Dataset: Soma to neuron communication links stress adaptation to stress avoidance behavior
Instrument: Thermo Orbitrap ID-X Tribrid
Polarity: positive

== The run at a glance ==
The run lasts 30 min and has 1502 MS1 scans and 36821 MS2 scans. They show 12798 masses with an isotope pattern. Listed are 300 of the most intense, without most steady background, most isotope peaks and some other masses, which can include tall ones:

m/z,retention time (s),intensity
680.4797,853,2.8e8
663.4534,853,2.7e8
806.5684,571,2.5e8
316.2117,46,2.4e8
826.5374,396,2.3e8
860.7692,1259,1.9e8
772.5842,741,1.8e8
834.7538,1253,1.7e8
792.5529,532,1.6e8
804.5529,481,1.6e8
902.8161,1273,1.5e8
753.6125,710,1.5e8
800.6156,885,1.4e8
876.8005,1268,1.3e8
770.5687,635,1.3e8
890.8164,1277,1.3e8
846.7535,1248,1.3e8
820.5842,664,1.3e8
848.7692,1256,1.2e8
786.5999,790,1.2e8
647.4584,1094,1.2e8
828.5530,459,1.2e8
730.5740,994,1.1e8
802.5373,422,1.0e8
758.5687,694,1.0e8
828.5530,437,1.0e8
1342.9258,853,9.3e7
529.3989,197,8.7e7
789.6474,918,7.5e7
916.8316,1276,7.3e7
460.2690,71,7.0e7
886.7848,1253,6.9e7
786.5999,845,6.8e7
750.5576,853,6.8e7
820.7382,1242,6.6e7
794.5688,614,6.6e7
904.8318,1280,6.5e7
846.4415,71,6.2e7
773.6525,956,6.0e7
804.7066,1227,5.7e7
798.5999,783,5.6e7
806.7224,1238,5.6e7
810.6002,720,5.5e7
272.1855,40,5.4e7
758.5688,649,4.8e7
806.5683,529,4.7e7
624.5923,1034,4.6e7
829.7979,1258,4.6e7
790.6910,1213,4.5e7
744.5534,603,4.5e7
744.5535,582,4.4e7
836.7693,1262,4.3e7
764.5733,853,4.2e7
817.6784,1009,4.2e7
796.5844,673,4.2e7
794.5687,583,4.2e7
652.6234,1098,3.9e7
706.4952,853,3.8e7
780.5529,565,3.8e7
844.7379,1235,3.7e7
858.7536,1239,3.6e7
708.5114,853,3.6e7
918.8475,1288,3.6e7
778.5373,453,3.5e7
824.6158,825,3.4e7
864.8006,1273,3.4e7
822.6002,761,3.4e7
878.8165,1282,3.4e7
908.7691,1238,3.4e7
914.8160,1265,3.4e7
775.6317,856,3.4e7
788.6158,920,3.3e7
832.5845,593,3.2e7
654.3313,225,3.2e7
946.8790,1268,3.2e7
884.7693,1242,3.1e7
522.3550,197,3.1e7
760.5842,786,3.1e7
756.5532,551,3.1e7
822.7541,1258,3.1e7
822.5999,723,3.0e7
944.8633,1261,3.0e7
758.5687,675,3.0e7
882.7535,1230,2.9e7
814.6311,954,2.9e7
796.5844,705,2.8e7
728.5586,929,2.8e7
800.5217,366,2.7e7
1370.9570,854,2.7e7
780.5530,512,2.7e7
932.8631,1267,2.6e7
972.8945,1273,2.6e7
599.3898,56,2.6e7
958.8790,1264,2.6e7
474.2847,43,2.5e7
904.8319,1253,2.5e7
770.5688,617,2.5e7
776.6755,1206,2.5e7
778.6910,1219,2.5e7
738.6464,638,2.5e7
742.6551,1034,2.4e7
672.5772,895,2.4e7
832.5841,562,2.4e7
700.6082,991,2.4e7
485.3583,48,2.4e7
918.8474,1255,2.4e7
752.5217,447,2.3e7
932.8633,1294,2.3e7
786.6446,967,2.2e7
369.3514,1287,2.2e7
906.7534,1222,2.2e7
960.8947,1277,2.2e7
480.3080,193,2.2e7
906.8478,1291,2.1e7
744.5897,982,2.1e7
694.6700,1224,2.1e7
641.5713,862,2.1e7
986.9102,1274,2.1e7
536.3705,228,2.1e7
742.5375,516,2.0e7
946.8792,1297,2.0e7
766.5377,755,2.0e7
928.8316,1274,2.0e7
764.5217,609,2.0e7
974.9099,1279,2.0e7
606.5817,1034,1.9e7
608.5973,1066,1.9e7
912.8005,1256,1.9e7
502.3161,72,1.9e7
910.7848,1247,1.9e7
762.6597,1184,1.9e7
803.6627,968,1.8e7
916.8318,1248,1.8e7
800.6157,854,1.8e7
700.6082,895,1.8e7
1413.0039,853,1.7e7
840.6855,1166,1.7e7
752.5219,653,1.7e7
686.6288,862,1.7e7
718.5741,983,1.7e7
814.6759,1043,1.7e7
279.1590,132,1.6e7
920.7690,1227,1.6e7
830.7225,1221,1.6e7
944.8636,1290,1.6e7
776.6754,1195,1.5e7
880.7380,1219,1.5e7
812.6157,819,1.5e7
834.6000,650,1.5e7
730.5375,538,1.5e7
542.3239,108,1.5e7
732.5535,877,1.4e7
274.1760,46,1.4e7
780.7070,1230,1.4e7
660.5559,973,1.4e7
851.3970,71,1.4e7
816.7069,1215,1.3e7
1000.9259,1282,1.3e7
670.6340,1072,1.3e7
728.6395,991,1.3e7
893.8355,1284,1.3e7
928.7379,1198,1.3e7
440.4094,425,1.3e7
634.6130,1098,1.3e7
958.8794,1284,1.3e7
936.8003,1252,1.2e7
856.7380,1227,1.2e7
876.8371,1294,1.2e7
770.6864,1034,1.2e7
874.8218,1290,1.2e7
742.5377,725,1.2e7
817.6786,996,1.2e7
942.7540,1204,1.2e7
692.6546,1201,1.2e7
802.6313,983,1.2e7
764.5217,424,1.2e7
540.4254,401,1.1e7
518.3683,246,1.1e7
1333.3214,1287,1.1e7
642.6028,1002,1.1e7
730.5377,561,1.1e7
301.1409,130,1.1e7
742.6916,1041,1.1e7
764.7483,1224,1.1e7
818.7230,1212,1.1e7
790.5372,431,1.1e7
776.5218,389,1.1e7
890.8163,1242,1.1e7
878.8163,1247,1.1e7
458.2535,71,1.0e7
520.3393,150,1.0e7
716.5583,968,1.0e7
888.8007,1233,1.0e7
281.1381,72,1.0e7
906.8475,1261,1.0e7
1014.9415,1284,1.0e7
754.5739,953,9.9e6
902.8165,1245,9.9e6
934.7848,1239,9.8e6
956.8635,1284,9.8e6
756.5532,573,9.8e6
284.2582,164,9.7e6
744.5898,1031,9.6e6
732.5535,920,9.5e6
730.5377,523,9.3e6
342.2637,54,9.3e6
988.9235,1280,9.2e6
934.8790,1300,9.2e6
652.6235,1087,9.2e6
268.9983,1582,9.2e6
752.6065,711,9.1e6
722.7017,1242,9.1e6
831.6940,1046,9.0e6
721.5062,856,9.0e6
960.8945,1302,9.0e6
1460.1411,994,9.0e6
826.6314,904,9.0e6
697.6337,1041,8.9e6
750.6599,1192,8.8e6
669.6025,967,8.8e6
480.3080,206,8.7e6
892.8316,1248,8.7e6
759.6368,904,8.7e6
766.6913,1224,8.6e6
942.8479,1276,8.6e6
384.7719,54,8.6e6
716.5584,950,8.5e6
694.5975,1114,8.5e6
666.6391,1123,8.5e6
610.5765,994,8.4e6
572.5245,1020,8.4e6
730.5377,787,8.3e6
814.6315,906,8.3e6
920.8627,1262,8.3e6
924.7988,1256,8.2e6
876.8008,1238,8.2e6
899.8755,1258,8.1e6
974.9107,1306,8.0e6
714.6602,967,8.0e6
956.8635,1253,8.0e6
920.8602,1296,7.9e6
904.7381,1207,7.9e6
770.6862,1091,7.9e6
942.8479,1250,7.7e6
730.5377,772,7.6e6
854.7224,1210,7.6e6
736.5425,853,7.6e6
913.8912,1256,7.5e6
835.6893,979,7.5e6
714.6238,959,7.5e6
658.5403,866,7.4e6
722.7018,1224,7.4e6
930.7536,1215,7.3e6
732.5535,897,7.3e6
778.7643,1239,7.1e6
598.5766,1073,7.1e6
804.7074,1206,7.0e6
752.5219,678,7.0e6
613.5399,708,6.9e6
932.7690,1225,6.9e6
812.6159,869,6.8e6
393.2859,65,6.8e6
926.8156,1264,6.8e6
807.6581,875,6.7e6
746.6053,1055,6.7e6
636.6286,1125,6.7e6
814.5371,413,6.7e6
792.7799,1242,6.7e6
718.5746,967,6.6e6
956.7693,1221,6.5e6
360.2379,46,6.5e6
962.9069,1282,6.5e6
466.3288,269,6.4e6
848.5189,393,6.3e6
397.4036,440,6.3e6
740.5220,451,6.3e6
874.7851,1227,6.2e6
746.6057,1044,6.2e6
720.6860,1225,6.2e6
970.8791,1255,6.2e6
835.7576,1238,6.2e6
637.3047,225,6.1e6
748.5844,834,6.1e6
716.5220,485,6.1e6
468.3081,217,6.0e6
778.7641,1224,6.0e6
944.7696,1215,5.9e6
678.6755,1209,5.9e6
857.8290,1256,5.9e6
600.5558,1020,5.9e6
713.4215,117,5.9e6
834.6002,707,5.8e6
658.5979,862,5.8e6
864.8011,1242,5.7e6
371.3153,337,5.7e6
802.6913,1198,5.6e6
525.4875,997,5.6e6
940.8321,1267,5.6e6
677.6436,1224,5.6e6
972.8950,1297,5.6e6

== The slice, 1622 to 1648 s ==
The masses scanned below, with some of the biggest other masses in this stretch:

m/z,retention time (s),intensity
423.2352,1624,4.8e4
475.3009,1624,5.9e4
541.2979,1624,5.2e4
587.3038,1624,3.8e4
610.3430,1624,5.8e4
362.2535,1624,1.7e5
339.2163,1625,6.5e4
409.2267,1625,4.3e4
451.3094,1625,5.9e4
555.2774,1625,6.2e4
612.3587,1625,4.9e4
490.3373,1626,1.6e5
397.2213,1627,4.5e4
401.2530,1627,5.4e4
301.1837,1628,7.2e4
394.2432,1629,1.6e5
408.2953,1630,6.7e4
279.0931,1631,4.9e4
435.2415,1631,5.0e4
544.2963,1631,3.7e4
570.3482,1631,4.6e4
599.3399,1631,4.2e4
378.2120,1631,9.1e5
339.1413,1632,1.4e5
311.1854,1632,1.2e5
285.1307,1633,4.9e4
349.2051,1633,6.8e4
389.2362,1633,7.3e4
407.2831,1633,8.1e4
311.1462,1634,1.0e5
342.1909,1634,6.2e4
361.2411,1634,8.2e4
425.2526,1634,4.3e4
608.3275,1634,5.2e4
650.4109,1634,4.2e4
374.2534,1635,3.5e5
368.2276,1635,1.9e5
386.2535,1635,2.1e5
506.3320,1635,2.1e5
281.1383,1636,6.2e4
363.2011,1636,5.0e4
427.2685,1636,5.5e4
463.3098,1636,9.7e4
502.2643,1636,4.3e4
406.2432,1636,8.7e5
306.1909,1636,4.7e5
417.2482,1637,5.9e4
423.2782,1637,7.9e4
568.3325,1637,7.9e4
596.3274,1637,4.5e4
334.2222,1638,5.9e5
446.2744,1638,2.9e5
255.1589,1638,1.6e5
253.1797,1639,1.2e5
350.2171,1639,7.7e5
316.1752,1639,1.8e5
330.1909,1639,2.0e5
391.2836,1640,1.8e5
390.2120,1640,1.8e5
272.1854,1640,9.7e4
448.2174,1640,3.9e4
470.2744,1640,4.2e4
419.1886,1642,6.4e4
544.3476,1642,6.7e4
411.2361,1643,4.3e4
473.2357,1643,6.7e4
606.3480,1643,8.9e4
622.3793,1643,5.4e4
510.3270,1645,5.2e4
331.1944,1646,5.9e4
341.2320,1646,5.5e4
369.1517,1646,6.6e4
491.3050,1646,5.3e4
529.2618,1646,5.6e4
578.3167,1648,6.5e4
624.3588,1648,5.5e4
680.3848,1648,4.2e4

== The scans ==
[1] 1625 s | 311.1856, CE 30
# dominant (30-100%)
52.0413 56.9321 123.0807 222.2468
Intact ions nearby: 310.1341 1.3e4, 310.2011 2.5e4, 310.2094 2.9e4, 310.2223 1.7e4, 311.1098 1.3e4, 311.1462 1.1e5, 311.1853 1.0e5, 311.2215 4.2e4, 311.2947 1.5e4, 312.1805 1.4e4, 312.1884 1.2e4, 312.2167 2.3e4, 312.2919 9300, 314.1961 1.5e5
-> Best ion formula, uncertain: C17H27O5+. This scan alone may not settle the call. Some main peaks are unassigned, so the spectrum may be mixed. The spectrum may be mixed.

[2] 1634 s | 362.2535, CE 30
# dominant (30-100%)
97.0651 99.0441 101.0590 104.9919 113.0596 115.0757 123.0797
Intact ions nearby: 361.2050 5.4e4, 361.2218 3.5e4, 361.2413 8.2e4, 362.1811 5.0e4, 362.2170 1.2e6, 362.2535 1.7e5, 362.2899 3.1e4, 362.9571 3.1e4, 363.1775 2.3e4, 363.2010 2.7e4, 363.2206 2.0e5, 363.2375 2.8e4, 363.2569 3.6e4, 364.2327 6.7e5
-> The ion is C18H36NO6+. Estimated probability 0.92.
Peak formulas, by exact mass: 123.0797 = C8H11O+; 115.0757 = C6H11O2+; 113.0596 = C6H9O2+; 101.0590 = C5H9O2+; 99.0441 = C5H7O2+; 97.0651 = C6H9O+

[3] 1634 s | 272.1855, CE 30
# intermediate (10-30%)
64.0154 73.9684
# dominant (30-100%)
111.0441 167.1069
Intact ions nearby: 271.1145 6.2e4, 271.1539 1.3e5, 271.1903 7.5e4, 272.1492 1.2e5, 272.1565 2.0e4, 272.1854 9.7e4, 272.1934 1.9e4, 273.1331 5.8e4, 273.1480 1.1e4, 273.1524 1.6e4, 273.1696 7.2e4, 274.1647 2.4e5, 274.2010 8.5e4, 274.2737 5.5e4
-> The ion is C14H26NO4+. Estimated probability 0.91.
Peak formulas, by exact mass: 167.1069 = C10H15O2+; 111.0441 = C6H7O2+

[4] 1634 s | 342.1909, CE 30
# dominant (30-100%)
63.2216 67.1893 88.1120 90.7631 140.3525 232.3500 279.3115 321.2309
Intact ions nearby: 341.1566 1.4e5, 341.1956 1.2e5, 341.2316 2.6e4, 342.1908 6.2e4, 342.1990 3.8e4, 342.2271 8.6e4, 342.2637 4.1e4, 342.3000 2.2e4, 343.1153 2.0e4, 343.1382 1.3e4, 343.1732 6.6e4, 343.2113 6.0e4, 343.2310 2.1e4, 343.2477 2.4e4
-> Best ion formula, uncertain: C17H28NO6+. Some main peaks are unassigned, so the spectrum may be mixed. The spectrum may be mixed.

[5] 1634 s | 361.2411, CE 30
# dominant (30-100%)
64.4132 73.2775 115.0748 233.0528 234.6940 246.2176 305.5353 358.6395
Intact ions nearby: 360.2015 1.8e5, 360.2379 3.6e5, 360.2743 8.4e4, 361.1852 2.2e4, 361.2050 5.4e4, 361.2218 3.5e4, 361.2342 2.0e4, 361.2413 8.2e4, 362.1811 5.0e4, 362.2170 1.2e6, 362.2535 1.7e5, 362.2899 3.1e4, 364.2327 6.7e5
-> Best ion formula, uncertain: C18H34NO6+. The selected precursor is its M+1 isotope peak. The spectrum may be mixed.

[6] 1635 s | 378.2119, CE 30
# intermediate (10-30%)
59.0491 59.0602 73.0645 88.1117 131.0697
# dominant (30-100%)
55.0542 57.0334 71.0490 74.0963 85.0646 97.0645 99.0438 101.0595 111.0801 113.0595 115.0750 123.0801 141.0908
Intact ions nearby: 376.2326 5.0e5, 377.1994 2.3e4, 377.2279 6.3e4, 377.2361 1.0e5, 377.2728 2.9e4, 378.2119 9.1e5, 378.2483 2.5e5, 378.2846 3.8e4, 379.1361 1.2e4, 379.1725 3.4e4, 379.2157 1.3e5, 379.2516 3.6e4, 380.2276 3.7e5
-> The ion is C17H32NO8+. Estimated probability 0.91.
Peak formulas, by exact mass: 141.0908 = C8H13O2+; 131.0697 = C6H11O3+; 123.0801 = C8H11O+; 115.0750 = C6H11O2+; 113.0595 = C6H9O2+; 111.0801 = C7H11O+; 101.0595 = C5H9O2+; 99.0438 = C5H7O2+; 97.0645 = C6H9O+; 85.0646 = C5H9O+; 73.0645 = C4H9O+; 71.0490 = C4H7O+; 59.0491 = C3H7O+; 57.0334 = C3H5O+; 55.0542 = C4H7+

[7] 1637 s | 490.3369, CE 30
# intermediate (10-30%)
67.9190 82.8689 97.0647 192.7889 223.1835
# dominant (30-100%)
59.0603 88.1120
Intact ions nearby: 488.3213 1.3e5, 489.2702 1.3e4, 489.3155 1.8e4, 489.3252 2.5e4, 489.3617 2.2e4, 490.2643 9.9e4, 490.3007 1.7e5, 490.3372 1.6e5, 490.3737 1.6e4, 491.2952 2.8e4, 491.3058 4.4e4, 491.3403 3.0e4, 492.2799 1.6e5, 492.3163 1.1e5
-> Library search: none. Formula: undetermined. Fragments with one fitting formula: 97.0647 C6H9O+, 88.1120 C5H14N+, 59.0603 C2H7N2+. The spectrum may be mixed.

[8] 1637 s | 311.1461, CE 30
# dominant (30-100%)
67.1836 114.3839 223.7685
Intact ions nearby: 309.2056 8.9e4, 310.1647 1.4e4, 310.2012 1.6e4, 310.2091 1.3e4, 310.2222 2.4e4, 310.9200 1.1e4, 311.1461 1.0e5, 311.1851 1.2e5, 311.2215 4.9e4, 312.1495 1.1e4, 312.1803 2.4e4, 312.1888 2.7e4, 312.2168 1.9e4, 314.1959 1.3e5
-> Best ion formula, uncertain: C14H24NaO6+. This ion alone may not settle the call. Some main peaks are unassigned, so the spectrum may be mixed. The spectrum may be mixed.

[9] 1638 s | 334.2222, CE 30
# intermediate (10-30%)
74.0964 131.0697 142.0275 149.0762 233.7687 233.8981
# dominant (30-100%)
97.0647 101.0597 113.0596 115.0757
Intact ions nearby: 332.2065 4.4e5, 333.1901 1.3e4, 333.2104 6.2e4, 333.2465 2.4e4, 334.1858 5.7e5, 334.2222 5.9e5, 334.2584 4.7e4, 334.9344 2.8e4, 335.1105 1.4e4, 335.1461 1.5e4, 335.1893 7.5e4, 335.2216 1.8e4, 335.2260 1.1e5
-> The ion is C16H32NO6+. Estimated probability 0.95.
Peak formulas, by exact mass: 131.0697 = C6H11O3+; 115.0757 = C6H11O2+; 113.0596 = C6H9O2+; 101.0597 = C5H9O2+; 97.0647 = C6H9O+

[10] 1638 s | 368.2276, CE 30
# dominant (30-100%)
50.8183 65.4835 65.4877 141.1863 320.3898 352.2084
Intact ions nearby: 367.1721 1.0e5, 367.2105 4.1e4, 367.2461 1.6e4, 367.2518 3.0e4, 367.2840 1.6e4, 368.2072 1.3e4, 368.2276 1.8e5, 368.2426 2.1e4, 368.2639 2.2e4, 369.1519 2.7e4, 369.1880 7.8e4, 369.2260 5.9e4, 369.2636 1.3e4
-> Best ion formula, uncertain: C16H34NO8+. This ion alone may not settle the call. Some main peaks are unassigned, so the spectrum may be mixed.

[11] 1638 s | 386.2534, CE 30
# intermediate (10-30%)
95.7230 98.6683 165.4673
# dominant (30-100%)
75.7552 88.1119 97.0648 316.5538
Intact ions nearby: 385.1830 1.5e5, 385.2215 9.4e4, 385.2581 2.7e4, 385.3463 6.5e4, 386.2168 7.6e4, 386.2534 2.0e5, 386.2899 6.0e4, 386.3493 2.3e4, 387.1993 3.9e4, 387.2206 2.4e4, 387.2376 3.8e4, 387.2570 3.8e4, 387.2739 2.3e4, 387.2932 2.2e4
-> Best ion formula, uncertain: C20H36NO6+. This scan alone may not settle the call. Some main peaks are unassigned, so the spectrum may be mixed. The spectrum may be mixed.

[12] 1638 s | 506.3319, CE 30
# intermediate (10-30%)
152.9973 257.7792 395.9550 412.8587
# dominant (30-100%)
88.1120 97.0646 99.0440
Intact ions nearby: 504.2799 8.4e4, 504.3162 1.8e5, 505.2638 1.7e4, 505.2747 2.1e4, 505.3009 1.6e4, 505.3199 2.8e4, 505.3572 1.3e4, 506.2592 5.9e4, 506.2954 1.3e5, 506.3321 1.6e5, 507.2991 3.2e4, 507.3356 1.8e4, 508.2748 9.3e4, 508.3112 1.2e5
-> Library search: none. Candidate ion formulas, none certain: C25H48NO9+ 0.36. Fragments with one fitting formula: 99.0440 C5H7O2+, 97.0646 C6H9O+, 88.1120 C5H14N+. The spectrum may be mixed.

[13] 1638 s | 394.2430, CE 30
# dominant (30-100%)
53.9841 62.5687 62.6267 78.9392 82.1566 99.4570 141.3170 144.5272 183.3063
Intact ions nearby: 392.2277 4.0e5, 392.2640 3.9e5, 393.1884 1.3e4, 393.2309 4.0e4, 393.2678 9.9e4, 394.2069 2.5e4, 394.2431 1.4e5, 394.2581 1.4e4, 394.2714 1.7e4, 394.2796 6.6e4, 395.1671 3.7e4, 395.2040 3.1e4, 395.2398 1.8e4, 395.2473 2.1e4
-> Best ion formula, uncertain: C18H36NO8+. This ion alone may not settle the call. Some main peaks are unassigned, so the spectrum may be mixed.

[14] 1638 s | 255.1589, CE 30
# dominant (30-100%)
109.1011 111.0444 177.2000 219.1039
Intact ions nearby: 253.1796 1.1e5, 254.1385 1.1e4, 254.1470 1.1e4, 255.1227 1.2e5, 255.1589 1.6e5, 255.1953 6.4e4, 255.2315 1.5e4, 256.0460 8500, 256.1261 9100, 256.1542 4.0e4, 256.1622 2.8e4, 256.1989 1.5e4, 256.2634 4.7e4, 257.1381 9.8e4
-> Best ion formula, uncertain: C14H23O4+. Estimated probability 0.52. The spectrum may be mixed.
Peak formulas, by exact mass: 111.0444 = C6H7O2+; 109.1011 = C8H13+

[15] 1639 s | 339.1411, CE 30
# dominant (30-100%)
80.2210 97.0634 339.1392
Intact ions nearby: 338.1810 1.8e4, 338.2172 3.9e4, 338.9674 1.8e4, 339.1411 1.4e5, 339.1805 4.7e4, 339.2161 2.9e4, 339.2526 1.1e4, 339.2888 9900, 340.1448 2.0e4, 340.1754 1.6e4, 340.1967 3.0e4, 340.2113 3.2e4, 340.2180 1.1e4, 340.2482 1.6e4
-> The ion is C15H24NaO7+. This ion alone may not settle the call.

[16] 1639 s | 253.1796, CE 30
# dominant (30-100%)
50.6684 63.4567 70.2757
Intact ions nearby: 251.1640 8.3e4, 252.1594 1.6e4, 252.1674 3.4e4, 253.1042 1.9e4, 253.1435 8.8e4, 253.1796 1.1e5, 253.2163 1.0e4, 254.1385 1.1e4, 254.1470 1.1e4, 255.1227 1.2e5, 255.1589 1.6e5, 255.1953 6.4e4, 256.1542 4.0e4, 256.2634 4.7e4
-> Best ion formula, uncertain: C15H25O3+. This scan alone may not settle the call. Some main peaks are unassigned, so the spectrum may be mixed. The spectrum may be mixed.

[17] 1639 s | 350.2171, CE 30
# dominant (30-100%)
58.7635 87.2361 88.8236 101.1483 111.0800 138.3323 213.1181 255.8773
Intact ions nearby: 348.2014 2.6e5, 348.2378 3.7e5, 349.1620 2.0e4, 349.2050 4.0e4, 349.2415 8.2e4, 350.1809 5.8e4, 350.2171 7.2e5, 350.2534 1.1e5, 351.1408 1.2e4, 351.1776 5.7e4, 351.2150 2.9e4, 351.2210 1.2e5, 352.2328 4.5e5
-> The ion is C16H32NO7+. This scan alone may not settle the call. Some main peaks are unassigned, so the spectrum may be mixed.

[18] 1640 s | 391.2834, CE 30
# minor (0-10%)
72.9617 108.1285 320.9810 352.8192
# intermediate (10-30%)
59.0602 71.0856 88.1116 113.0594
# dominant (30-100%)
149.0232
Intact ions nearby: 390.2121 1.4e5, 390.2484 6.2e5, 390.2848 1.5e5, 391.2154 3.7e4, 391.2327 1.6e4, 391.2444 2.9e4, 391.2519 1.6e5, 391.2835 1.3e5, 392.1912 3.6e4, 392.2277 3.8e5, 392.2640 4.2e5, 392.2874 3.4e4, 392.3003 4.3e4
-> Best ion formula, uncertain: C24H39O4+. Estimated probability 0.52. The spectrum may be mixed.
Peak formulas, by exact mass: 149.0232 = C8H5O3+; 113.0594 = C6H9O2+; 71.0856 = C5H11+

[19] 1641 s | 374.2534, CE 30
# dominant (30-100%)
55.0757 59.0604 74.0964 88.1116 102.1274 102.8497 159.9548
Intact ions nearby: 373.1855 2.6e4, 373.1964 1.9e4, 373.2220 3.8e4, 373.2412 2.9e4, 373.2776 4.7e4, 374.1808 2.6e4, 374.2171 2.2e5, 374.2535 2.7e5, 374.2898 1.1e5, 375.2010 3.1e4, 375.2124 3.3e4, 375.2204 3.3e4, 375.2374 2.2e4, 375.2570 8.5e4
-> Best ion formula, uncertain: C19H36NO6+. This scan alone may not settle the call. Estimated probability 0.83. The spectrum may be mixed.
Peak formulas, by exact mass: 102.1274 = C6H16N+; 88.1116 = C5H14N+; 74.0964 = C4H12N+

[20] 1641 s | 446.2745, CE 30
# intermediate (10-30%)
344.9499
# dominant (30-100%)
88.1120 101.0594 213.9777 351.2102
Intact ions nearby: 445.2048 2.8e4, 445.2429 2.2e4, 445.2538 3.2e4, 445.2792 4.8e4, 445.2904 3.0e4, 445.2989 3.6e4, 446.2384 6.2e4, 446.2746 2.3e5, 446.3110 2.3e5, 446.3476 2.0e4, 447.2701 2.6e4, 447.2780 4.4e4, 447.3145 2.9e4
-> Best ion formula, uncertain: C22H40NO8+. This ion alone may not settle the call. Estimated probability 0.71. The spectrum may be mixed.
Peak formulas, by exact mass: 101.0594 = C5H9O2+; 88.1120 = C5H14N+

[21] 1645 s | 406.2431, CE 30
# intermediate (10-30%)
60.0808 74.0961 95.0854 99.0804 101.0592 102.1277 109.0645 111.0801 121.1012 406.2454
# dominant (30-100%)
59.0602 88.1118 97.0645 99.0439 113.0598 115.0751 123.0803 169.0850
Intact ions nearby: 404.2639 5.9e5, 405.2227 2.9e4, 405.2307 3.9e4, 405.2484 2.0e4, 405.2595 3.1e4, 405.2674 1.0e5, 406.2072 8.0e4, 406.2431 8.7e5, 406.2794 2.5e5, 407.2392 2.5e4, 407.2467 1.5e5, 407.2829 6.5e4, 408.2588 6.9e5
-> Best ion formula, uncertain: C19H36NO8+. Estimated probability 0.76.
Peak formulas, by exact mass: 406.2454 = precursor; 169.0850 = C9H13O3+; 123.0803 = C8H11O+; 121.1012 = C9H13+; 115.0751 = C6H11O2+; 113.0598 = C6H9O2+; 111.0801 = C7H11O+; 109.0645 = C7H9O+; 101.0592 = C5H9O2+; 99.0804 = C6H11O+; 99.0439 = C5H7O2+; 97.0645 = C6H9O+; 95.0854 = C7H11+

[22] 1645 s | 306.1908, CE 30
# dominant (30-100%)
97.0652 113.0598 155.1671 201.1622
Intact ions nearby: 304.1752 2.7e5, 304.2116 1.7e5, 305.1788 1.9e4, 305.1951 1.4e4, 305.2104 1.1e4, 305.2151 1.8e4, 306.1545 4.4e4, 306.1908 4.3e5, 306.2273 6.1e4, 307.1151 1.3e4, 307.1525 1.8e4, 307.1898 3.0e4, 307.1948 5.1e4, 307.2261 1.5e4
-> Best ion formula, uncertain: C14H28NO6+. Estimated probability 0.53.
Peak formulas, by exact mass: 113.0598 = C6H9O2+; 97.0652 = C6H9O+

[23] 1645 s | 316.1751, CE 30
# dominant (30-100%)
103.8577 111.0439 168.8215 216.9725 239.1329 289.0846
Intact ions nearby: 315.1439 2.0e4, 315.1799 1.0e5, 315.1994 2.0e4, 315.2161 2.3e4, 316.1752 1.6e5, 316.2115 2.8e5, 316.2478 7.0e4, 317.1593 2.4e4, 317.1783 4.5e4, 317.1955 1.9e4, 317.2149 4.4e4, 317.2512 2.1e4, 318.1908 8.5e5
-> Best ion formula, uncertain: C15H26NO6+. This scan alone may not settle the call. Some main peaks are unassigned, so the spectrum may be mixed. The spectrum may be mixed.

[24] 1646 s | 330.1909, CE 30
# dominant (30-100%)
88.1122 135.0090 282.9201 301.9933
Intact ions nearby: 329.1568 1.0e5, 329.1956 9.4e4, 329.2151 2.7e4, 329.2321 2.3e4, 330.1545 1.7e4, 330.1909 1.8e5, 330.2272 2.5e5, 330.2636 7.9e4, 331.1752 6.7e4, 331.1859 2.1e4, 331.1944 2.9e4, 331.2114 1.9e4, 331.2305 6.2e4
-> Best ion formula, uncertain: C16H28NO6+. This scan alone may not settle the call. The spectrum may be mixed.

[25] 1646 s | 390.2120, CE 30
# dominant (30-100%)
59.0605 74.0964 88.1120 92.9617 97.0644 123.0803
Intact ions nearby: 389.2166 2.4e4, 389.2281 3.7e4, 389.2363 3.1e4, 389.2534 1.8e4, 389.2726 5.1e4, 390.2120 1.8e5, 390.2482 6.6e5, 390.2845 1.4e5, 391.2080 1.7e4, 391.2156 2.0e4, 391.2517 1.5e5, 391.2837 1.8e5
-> Best ion formula, uncertain: C18H32NO8+. This scan alone may not settle the call. Estimated probability 0.80. The spectrum may be mixed.
Peak formulas, by exact mass: 123.0803 = C8H11O+; 97.0644 = C6H9O+

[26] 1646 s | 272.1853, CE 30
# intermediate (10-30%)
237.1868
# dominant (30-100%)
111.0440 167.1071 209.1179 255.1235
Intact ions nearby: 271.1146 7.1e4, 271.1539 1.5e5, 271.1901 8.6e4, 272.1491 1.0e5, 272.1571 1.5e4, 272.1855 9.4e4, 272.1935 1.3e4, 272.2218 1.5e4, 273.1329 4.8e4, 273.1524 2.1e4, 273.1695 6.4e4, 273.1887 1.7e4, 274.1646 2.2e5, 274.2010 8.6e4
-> Best ion formula, uncertain: C14H26NO4+. Estimated probability 0.62. The spectrum may be mixed.
Peak formulas, by exact mass: 167.1071 = C10H15O2+; 111.0440 = C6H7O2+

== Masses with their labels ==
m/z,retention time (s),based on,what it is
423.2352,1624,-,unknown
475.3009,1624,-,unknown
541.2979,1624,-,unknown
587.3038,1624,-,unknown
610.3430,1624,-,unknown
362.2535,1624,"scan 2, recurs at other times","C18H36NO6+ (perhaps background, or a peak's tail)"
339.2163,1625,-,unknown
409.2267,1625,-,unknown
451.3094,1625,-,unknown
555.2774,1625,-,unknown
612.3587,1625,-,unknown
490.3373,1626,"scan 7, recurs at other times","unknown (perhaps background, or a peak's tail)"
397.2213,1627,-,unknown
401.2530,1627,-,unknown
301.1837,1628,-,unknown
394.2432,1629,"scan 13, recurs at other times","tentatively C18H36NO8+ (the spectrum may be mixed) (perhaps background, or a peak's tail)"
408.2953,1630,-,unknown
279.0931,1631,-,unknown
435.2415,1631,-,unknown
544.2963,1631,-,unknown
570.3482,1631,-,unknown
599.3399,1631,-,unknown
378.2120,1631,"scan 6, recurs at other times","C17H32NO8+ (perhaps background, or a peak's tail)"
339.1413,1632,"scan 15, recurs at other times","probably C15H24NaO7+ (perhaps background, or a peak's tail)"
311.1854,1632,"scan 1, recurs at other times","tentatively C17H27O5+ (the spectrum may be mixed) (perhaps background, or a peak's tail)"
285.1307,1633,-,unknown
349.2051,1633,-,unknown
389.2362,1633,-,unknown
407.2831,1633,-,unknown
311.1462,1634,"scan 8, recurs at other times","tentatively C14H24NaO6+ (the spectrum may be mixed) (perhaps background, or a peak's tail)"
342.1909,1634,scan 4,tentatively C17H28NO6+ (the spectrum may be mixed)
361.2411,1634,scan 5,perhaps an isotope peak of C18H34NO6+
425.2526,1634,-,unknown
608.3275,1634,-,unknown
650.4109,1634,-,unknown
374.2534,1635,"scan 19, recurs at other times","tentatively C19H36NO6+ (the spectrum may be mixed) (perhaps background, or a peak's tail)"
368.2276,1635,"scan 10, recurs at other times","tentatively C16H34NO8+ (the spectrum may be mixed) (perhaps background, or a peak's tail)"
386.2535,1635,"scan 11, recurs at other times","tentatively C20H36NO6+ (the spectrum may be mixed) (perhaps background, or a peak's tail)"
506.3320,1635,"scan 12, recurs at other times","unknown (perhaps background, or a peak's tail)"
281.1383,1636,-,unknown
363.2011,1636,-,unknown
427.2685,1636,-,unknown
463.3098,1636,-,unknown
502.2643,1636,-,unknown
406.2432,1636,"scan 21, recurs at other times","tentatively C19H36NO8+ (perhaps background, or a peak's tail)"
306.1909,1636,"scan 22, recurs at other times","tentatively C14H28NO6+ (perhaps background, or a peak's tail)"
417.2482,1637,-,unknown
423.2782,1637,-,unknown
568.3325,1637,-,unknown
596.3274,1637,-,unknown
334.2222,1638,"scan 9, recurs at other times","C16H32NO6+ (perhaps background, or a peak's tail)"
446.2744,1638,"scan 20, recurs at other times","tentatively C22H40NO8+ (the spectrum may be mixed) (perhaps background, or a peak's tail)"
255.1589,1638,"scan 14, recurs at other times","tentatively C14H23O4+ (the spectrum may be mixed) (perhaps background, or a peak's tail)"
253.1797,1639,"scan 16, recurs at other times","tentatively C15H25O3+ (the spectrum may be mixed) (perhaps background, or a peak's tail)"
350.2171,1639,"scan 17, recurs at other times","probably C16H32NO7+ (the spectrum may be mixed) (perhaps background, or a peak's tail)"
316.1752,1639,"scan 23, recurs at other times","tentatively C15H26NO6+ (the spectrum may be mixed) (perhaps background, or a peak's tail)"
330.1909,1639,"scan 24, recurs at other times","tentatively C16H28NO6+ (the spectrum may be mixed) (perhaps background, or a peak's tail)"
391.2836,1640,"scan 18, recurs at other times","tentatively C24H39O4+ (the spectrum may be mixed) (perhaps background, or a peak's tail)"
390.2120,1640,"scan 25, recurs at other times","tentatively C18H32NO8+ (the spectrum may be mixed) (perhaps background, or a peak's tail)"
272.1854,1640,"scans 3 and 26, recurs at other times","C14H26NO4+ (perhaps background, or a peak's tail)"
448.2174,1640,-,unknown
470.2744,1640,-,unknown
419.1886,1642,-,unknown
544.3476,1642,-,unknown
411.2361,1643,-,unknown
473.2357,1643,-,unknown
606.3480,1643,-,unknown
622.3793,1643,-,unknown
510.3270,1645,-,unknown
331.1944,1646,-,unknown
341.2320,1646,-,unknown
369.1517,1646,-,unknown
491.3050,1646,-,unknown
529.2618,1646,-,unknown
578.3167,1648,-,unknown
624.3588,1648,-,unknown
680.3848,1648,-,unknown